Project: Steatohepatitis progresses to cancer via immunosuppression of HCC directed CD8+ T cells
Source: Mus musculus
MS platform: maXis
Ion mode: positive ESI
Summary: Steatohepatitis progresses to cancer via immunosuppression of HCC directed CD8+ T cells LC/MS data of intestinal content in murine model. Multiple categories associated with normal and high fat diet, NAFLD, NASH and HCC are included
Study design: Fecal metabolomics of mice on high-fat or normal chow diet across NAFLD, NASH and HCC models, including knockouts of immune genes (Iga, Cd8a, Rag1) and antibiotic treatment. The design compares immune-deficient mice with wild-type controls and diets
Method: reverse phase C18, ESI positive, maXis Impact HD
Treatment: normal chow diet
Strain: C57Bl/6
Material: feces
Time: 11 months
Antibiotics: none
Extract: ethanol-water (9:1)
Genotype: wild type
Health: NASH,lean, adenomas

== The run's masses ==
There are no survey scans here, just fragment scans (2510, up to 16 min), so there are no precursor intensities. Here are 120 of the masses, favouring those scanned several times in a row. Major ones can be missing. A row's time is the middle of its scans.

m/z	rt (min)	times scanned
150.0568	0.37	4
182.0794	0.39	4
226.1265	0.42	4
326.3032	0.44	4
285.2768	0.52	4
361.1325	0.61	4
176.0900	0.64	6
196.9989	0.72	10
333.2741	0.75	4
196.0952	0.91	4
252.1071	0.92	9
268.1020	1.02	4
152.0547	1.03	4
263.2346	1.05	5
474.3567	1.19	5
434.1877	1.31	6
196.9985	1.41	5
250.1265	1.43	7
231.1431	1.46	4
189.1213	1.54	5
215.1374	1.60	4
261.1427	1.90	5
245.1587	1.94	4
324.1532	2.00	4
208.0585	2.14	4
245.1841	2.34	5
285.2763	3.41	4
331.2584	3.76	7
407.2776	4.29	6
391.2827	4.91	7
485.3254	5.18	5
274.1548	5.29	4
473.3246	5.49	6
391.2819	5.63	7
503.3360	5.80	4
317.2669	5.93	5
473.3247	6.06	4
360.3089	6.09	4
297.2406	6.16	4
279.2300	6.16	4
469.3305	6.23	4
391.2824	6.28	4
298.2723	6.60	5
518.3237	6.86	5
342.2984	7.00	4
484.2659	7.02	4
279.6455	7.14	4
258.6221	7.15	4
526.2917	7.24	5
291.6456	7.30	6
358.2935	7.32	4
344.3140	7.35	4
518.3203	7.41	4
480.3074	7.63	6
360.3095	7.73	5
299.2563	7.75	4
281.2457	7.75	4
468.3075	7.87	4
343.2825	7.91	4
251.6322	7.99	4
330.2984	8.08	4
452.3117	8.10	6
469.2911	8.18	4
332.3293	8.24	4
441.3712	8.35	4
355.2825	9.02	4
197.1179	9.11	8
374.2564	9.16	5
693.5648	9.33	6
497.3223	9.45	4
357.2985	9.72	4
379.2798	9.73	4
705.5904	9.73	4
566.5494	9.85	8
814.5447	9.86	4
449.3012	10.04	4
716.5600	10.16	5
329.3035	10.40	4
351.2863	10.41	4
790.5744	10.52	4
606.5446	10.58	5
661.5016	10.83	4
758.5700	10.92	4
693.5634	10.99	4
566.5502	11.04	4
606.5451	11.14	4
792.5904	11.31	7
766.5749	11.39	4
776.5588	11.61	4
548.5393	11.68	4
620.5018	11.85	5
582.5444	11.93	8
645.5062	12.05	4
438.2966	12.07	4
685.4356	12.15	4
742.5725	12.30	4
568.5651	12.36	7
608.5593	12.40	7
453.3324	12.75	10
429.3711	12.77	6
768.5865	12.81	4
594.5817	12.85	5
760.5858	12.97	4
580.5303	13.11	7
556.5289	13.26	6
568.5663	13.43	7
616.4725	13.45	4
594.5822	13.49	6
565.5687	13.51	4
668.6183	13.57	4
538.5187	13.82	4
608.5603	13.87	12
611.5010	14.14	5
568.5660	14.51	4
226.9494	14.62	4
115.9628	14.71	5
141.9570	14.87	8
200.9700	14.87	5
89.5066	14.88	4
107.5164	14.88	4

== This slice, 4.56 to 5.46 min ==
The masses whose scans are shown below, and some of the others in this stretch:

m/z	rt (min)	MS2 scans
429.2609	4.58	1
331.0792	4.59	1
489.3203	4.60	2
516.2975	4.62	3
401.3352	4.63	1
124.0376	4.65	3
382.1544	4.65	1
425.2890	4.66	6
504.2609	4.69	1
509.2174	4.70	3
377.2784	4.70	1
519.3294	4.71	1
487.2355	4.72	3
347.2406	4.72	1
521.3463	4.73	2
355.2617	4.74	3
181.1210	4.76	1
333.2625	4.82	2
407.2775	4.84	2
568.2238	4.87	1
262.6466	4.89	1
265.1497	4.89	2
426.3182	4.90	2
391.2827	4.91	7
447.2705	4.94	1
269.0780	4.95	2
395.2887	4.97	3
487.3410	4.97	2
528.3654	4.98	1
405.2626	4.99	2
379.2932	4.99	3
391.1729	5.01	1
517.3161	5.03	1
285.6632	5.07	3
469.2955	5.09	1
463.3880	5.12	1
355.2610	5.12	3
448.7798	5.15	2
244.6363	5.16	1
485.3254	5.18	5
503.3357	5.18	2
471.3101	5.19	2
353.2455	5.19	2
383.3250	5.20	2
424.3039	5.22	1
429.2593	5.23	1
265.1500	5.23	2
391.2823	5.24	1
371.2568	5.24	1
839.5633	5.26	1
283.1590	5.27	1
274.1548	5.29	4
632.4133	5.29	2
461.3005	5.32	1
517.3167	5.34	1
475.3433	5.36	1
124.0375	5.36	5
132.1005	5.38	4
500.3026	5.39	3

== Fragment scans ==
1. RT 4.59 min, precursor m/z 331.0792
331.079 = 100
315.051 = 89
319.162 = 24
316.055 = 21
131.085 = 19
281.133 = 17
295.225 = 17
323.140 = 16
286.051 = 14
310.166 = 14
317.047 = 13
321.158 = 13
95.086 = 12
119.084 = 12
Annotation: Best ion formula, uncertain: C17H15O7+.

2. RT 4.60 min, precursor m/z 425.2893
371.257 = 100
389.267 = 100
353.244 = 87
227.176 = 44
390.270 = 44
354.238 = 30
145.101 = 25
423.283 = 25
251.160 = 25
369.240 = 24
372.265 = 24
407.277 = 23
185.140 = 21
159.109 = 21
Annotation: Best ion formula, uncertain: C24H41O6+. Likely class: Steroids and steroid derivatives.
Peak assignments:
407.277 C24H39O5+ (loss of H2O)
389.267 C24H37O4+ (loss of 2 H2O)
371.257 C24H35O3+ (loss of 3 H2O)
353.244 C24H33O2+
251.160 C15H23O3+
227.176 C17H23+
145.101 C11H13+

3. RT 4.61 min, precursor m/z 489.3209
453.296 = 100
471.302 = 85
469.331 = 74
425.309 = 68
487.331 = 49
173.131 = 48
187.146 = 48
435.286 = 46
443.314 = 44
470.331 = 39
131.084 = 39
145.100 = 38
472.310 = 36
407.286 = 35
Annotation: Neutral losses: 2 H2O to 453.296, CH2O2 to 443.314, 3 H2O to 435.286.

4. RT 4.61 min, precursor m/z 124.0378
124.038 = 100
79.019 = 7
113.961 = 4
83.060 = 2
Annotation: The ion is C6H6NO2+. A better scan would help confirm this.

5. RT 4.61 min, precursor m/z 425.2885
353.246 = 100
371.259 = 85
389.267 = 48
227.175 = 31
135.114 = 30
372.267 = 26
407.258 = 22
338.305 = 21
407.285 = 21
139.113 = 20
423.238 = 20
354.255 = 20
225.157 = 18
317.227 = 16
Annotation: Best ion formula, uncertain: C24H41O6+.

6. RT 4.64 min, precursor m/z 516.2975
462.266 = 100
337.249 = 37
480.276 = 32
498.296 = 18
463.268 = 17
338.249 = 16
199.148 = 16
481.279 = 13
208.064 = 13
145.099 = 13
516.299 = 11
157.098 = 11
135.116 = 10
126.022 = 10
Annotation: [M+H]+ of C26H45NO7S; probably Taurocholic acid, CC(CCC(=O)NCCS(=O)(=O)O)C1CCC2C3C(O)CC4CC(O)CCC4(C)C3CC(O)C12C or a near isomer. Likely class: Steroids and steroid derivatives.
Chance of each structure for C26H45NO7S [M+H]+:
Taurocholic acid, CC(CCC(=O)NCCS(=O)(=O)O)C1CCC2C3C(O)CC4CC(O)CCC4(C)C3CC(O)C12C (0.17)
CC(CCC(=O)NCCS(=O)(=O)O)C1CCC2C3(O)CCC4CC(O)CCC4(C)C3CC(O)C12C (0.09)
taurohyocholic acid, CC(CCC(=O)NCCS(=O)(=O)O)C1CCC2C3C(O)C(O)C4CC(O)CCC4(C)C3CCC12C (0.06)
CC(CCC(=O)NCCS(=O)(=O)O)C1CCC2(O)C3C(O)CC4CC(O)CCC4(C)C3CCC12C (0.03)
CC(CCC(=O)NCCS(=O)(=O)O)C1CCC2C3C(O)CC4CC(O)CCC4(C)C3C(O)CC12C (0.03)
not listed (0.62)
Peak assignments:
516.299 C26H46NO7S+ precursor
480.276 C26H42NO5S+ (loss of 2 H2O)
462.266 C26H40NO4S+ (loss of 3 H2O)
337.249 C24H33O+
199.148 C15H19+
145.099 C11H13+
135.116 C10H15+
126.022 C2H8NO3S+

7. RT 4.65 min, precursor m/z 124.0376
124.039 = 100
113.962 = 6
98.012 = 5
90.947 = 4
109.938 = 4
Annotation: The ion is C6H6NO2+. A better scan would help confirm this.

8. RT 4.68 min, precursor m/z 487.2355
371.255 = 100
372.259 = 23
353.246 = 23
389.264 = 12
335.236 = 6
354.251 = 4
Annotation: Ion C24H39O8S+, likely [M+H]+ of C24H38O8S; structure open. Likely class: Steroids and steroid derivatives.
Chance of each structure for C24H38O8S [M+H]+:
CC(CCC(=O)O)C1CCC2C3C(OS(=O)(=O)O)CC4CC(=O)CCC4(C)C3CC(O)C12C (0.32)
CC(CCC(=O)O)C1CCC2C3C(O)CC4CC(=O)CCC4(C)C3CC(OS(=O)(=O)O)C12C (in silico) (0.04)
CC(CCC(=O)O)C1CCC2C3C(O)C=C4CC(OS(=O)(=O)O)CCC4(C)C3CC(O)C12C (in silico) (0.03)
not listed (0.61)
Peak assignments:
389.264 C24H37O4+ (loss of H2O4S)
371.255 C21H39O3S+
353.246 C21H37O2S+
335.236 C21H35OS+

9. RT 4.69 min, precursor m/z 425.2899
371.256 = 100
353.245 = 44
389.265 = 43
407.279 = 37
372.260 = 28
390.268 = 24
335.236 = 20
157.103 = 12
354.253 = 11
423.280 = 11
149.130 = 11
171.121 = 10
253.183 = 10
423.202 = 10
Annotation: Ion C24H41O6+, likely [M+H]+ of C24H40O6; structure open. Likely class: Steroids and steroid derivatives.
Peak assignments:
407.279 C24H39O5+ (loss of H2O)
389.265 C24H37O4+ (loss of 2 H2O)
371.256 C24H35O3+ (loss of 3 H2O)
353.245 C24H33O2+
335.236 C24H31O+
149.130 C11H17+

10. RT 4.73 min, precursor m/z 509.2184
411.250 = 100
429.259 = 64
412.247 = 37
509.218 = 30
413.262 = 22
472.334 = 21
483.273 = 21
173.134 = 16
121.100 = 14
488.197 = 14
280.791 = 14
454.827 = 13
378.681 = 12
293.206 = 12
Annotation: Appears at about the same time as scan 8, and together they fit one molecule, C24H38O8S, as [M+H]+ there and [M+Na]+ here. So this ion is probably C24H38NaO8S+.
Peak assignments:
509.218 C24H38NaO8S+ precursor
429.259 C24H38NaO5+ (loss of SO3)
413.262 C24H38NaO4+ (loss of O4S)
411.250 C24H36NaO4+ (loss of H2O4S)
173.134 C10H21S+
121.100 C9H13+

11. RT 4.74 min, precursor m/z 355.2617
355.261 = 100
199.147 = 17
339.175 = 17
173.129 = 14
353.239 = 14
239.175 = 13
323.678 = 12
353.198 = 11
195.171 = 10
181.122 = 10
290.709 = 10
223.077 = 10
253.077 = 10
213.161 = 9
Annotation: The ion is C24H35O2+. A better scan would help confirm this.

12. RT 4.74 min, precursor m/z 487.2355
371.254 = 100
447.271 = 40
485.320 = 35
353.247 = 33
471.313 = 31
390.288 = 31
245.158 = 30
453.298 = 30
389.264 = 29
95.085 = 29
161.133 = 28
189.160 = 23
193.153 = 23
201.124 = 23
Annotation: Best ion formula, uncertain: C24H39O8S+. A better scan would help confirm this. Much of the strong signal is not assigned to this ion.

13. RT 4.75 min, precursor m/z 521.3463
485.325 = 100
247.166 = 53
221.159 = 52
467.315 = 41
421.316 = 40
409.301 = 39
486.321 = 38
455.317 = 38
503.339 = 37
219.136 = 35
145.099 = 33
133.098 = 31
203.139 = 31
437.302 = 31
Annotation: Best ion formula, uncertain: C30H49O7+.

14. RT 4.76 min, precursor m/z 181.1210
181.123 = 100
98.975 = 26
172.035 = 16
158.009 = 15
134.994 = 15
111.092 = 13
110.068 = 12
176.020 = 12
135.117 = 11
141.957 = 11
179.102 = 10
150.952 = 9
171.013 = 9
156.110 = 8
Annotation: Best ion formula, uncertain: C11H17O2+.

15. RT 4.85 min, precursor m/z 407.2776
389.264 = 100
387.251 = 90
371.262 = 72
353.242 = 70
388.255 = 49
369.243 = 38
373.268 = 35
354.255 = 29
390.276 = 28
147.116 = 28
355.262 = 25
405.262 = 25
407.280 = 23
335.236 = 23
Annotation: Ion C24H39O5+, likely [M+H]+ of C24H38O5; structure open. Likely class: Steroids and steroid derivatives.
Peak assignments:
407.280 C24H39O5+ precursor
389.264 C24H37O4+ (loss of H2O)
353.242 C24H33O2+ (loss of 3 H2O)
335.236 C24H31O+
147.116 C11H15+

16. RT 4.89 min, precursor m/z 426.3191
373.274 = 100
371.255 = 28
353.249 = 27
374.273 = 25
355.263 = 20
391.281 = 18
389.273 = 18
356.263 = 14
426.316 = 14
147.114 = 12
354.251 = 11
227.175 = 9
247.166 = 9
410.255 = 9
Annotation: Ion C24H44NO5+, likely [M+NH4]+ of C24H40O5; structure open. Likely class: Steroids and steroid derivatives. A better scan would help confirm this.
Chance of each structure for C24H40O5 [M+NH4]+:
Muricholic acid, CC(CCC(=O)O)C1CCC2C3C(O)C(O)C4CC(O)CCC4(C)C3CCC12C (0.23)
cholic acid, CC(CCC(=O)O)C1CCC2C3C(O)CC4CC(O)CCC4(C)C3CC(O)C12C (0.09)
1beta,3alpha,7alpha-Trihydroxy-5beta-cholan-24-oic Acid, CC(CCC(=O)O)C1CCC2C3C(O)CC4CC(O)CC(O)C4(C)C3CCC12C (0.04)
1,3,12-Trihydroxycholan-24-oic acid, CC(CCC(=O)O)C1CCC2C3CCC4CC(O)CC(O)C4(C)C3CC(O)C12C (0.04)
not listed (0.60)
Peak assignments:
426.316 C24H44NO5+ precursor
391.281 C24H39O4+ (loss of H2O + NH3)
373.274 C24H37O3+ (loss of 2 H2O + NH3)
355.263 C24H35O2+

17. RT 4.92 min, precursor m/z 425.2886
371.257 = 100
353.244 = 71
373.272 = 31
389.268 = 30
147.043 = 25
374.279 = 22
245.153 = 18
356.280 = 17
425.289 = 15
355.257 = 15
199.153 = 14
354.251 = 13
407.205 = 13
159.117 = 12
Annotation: Best ion formula, uncertain: C24H41O6+. Likely class: Steroids and steroid derivatives.
Peak assignments:
425.289 C24H41O6+ precursor
389.268 C24H37O4+ (loss of 2 H2O)
371.257 C24H35O3+ (loss of 3 H2O)
353.244 C24H33O2+
147.043 C9H7O2+

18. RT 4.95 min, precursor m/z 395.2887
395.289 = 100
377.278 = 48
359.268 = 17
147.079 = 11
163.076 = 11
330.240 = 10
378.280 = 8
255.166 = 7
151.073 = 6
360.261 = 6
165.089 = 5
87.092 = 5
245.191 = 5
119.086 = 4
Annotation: Ion C22H39N2O4+, likely [M+H]+ of C22H38N2O4; structure open. A better scan would help confirm this.
Peak assignments:
395.289 C22H39N2O4+ precursor
377.278 C22H37N2O3+ (loss of H2O)
359.268 C22H35N2O2+ (loss of 2 H2O)
330.240 C21H32NO2+
255.166 C13H23N2O3+
165.089 C10H13O2+
151.073 C9H11O2+
147.079 C10H11O+
119.086 C9H11+
87.092 C4H11N2+

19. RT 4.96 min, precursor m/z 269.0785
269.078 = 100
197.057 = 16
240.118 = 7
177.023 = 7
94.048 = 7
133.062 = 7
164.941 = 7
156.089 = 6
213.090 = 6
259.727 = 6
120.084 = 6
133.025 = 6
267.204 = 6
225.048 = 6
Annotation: Tentatively Formononetin, COc1ccc(-c2coc3cc(O)ccc3c2=O)cc1 or a related isomer (C16H12O4, [M+H]+).

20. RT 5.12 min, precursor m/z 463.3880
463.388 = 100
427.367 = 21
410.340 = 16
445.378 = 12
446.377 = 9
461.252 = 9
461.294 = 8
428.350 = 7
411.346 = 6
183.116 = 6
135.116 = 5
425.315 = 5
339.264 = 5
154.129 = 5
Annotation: Best ion formula, uncertain: C28H51N2O3+.

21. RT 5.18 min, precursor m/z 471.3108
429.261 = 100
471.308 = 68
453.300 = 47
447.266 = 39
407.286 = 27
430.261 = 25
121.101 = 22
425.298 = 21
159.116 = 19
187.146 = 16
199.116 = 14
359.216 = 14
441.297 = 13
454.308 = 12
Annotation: Best ion formula, uncertain: C29H43O5+.
Peak assignments:
471.308 C29H43O5+ precursor
453.300 C29H41O4+ (loss of H2O)
441.297 C28H41O4+ (loss of CH2O)
429.261 C26H37O5+ (loss of C3H6)
425.298 C28H41O3+ (loss of CH2O2)
359.216 C22H31O4+
187.146 C14H19+
159.116 C12H15+
121.101 C9H13+

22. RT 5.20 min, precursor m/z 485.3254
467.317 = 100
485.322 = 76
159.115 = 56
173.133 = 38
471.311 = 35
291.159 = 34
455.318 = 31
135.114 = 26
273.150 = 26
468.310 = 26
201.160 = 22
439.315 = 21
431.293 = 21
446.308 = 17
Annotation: Best ion formula, uncertain: C30H45O5+.

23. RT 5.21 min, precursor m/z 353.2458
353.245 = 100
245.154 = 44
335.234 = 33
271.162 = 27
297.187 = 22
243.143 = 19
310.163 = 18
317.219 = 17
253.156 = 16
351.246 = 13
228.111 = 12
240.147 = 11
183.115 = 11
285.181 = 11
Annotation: Best ion formula, uncertain: C24H33O2+.

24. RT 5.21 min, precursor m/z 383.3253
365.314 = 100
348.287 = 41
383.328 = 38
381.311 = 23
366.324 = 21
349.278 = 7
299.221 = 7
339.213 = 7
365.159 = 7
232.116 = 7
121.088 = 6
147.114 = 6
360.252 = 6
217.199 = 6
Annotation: Ion C22H43N2O3+, likely [M+H]+ of C22H42N2O3; structure open. A better scan would help confirm this.
Peak assignments:
383.328 C22H43N2O3+ precursor
365.314 C22H41N2O2+ (loss of H2O)
348.287 C22H38NO2+ (loss of H2O + NH3)
147.114 C11H15+

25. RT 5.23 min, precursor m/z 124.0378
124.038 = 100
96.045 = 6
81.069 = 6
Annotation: The ion is C6H6NO2+. A better scan would help confirm this.

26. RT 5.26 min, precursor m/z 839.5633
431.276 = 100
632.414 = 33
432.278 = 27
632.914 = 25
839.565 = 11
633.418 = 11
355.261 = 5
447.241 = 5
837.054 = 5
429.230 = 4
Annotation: The ion is C48H80NaO10+. Likely class: Steroids and steroid derivatives.

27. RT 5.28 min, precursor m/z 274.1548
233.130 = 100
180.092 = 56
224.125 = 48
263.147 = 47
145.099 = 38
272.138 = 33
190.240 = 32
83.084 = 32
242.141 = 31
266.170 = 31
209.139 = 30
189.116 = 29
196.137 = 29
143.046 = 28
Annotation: Small ions: 83.084 C6H11+.

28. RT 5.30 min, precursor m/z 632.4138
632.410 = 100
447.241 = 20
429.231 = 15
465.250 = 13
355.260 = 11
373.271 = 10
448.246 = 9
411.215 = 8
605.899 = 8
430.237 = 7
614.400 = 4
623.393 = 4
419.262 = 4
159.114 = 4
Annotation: Neutral losses: H2O to 614.400.

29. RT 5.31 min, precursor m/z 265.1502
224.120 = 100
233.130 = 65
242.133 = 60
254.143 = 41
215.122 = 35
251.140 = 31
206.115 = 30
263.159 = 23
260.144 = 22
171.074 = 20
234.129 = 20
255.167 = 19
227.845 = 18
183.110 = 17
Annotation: Best ion formula, uncertain: C12H22N2NaO3+. This ion alone may not settle the call. Much of the strong signal is not assigned to this ion.

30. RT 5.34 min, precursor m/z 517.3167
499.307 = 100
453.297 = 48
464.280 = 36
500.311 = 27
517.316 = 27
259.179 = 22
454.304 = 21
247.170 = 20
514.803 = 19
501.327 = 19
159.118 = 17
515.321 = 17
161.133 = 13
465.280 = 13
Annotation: The ion is C30H45O7+. A better scan would help confirm this.

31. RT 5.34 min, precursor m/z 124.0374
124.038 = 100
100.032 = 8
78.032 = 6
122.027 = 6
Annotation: The ion is C6H6NO2+. A better scan would help confirm this.

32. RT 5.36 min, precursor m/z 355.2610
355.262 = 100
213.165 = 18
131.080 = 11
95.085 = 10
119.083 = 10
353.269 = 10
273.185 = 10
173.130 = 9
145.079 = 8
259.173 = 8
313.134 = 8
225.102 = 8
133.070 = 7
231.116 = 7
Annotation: The ion is C24H35O2+. A better scan would help confirm this.

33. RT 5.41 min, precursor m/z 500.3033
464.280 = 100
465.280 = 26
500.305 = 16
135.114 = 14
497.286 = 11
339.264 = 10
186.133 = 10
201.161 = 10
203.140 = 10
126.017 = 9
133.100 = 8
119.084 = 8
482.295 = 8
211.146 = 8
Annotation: Tentatively Taurodeoxycholic acid, CC(CCC(=O)NCCS(=O)(=O)O)C1CCC2C3CCC4CC(O)CCC4(C)C3CC(O)C12C or a related isomer (C26H45NO6S, [M+H]+). Likely class: Steroids and steroid derivatives.
Chance of each structure for C26H45NO6S [M+H]+:
Taurodeoxycholic acid, CC(CCC(=O)NCCS(=O)(=O)O)C1CCC2C3CCC4CC(O)CCC4(C)C3CC(O)C12C (0.26)
CC(CCC(=O)NCCS(=O)(=O)O)C1CCC2C1C(C)CC1C2C(O)CC2CC(O)CCC21C (0.04)
CC(CCC(=O)NCCS(=O)(=O)O)C1CCC2C3C(O)CC4C(O)CCCC4(C)C3CCC12C (0.04)
not listed (0.66)
Peak assignments:
500.305 C26H46NO6S+ precursor
464.280 C26H42NO4S+ (loss of 2 H2O)
339.264 C24H35O+
211.146 C16H19+
203.140 C14H19O+
201.161 C15H21+
133.100 C10H13+
126.017 C5H4NO3+
119.084 C9H11+

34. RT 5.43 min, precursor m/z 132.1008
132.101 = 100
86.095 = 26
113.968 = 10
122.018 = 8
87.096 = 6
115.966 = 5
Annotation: Ion C6H14NO2+, likely [M+H]+ of C6H13NO2; structure open.

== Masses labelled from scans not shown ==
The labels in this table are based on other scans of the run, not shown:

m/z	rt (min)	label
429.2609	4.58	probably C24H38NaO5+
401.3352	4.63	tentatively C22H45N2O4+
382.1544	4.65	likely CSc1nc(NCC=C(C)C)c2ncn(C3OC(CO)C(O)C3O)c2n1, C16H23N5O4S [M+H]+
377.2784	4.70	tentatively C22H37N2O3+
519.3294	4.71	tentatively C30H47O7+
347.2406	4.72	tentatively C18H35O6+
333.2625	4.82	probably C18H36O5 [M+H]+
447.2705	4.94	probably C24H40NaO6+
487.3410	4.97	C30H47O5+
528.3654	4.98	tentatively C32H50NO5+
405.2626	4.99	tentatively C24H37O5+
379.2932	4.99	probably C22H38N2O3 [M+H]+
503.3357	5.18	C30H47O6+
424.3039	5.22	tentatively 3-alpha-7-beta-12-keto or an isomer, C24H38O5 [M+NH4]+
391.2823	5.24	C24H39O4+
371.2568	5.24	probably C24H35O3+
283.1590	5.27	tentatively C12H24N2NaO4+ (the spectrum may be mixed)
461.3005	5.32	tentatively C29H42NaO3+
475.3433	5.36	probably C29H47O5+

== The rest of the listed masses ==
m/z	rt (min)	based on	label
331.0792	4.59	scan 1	tentatively C17H15O7+
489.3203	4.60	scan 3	unknown
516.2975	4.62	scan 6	likely Taurocholic acid or an isomer, C26H45NO7S [M+H]+
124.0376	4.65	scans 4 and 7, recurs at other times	probably C6H6NO2+ (perhaps background, or a peak's tail)
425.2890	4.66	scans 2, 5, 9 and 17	probably C24H40O6 [M+H]+
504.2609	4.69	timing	probably [M+NH4]+ of the molecule that gives 487.2355 (C24H38O8S)
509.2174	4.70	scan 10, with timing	probably [M+Na]+ of the molecule that gives 487.2355 (C24H38O8S)
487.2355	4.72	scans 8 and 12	probably C24H38O8S [M+H]+
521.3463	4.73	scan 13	tentatively C30H49O7+
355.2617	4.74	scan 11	probably C24H35O2+
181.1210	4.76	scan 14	tentatively C11H17O2+
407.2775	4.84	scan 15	probably C24H38O5 [M+H]+
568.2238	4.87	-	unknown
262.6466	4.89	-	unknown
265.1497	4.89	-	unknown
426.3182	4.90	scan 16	probably C24H40O5 [M+NH4]+
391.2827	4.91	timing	probably [M+H-H2O]+ of the molecule that gives 426.3182 (C24H40O5)
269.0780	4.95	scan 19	tentatively Formononetin or an isomer, C16H12O4 [M+H]+
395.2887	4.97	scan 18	probably C22H38N2O4 [M+H]+
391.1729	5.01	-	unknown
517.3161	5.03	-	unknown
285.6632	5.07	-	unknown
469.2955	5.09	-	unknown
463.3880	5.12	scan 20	tentatively C28H51N2O3+
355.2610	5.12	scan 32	probably C24H35O2+
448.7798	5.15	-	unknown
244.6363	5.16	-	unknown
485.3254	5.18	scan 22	tentatively C30H45O5+
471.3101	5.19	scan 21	tentatively C29H43O5+
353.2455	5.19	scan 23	tentatively C24H33O2+
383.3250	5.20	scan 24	probably C22H42N2O3 [M+H]+
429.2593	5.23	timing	probably [M+Na]+ of the molecule that gives 424.3039 (tentatively 3-alpha-7-beta-12-keto or an isomer)
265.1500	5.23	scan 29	tentatively C12H22N2NaO3+ (the spectrum may be mixed)
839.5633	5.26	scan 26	C48H80NaO10+
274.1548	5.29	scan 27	unknown
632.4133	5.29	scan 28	unknown
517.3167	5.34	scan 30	probably C30H45O7+
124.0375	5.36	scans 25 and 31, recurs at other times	probably C6H6NO2+ (perhaps background, or a peak's tail)
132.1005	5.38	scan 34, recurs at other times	probably C6H13NO2 [M+H]+ (perhaps background, or a peak's tail)
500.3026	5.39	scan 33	tentatively Taurodeoxycholic acid or an isomer, C26H45NO6S [M+H]+

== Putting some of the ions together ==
- At 4.72 min, 3 masses probably come from one molecule, C24H38O8S: 487.2355 [M+H]+, 509.2174 [M+Na]+ and 504.2609 [M+NH4]+.
- At 4.90 min, 2 masses probably come from one molecule, C24H40O5: 426.3182 [M+NH4]+ and 391.2827 [M+H-H2O]+.
- At 5.22 min, 2 masses probably come from one molecule, tentatively 3-alpha-7-beta-12-keto or an isomer (C24H38O5): 424.3039 [M+NH4]+ and 429.2593 [M+Na]+.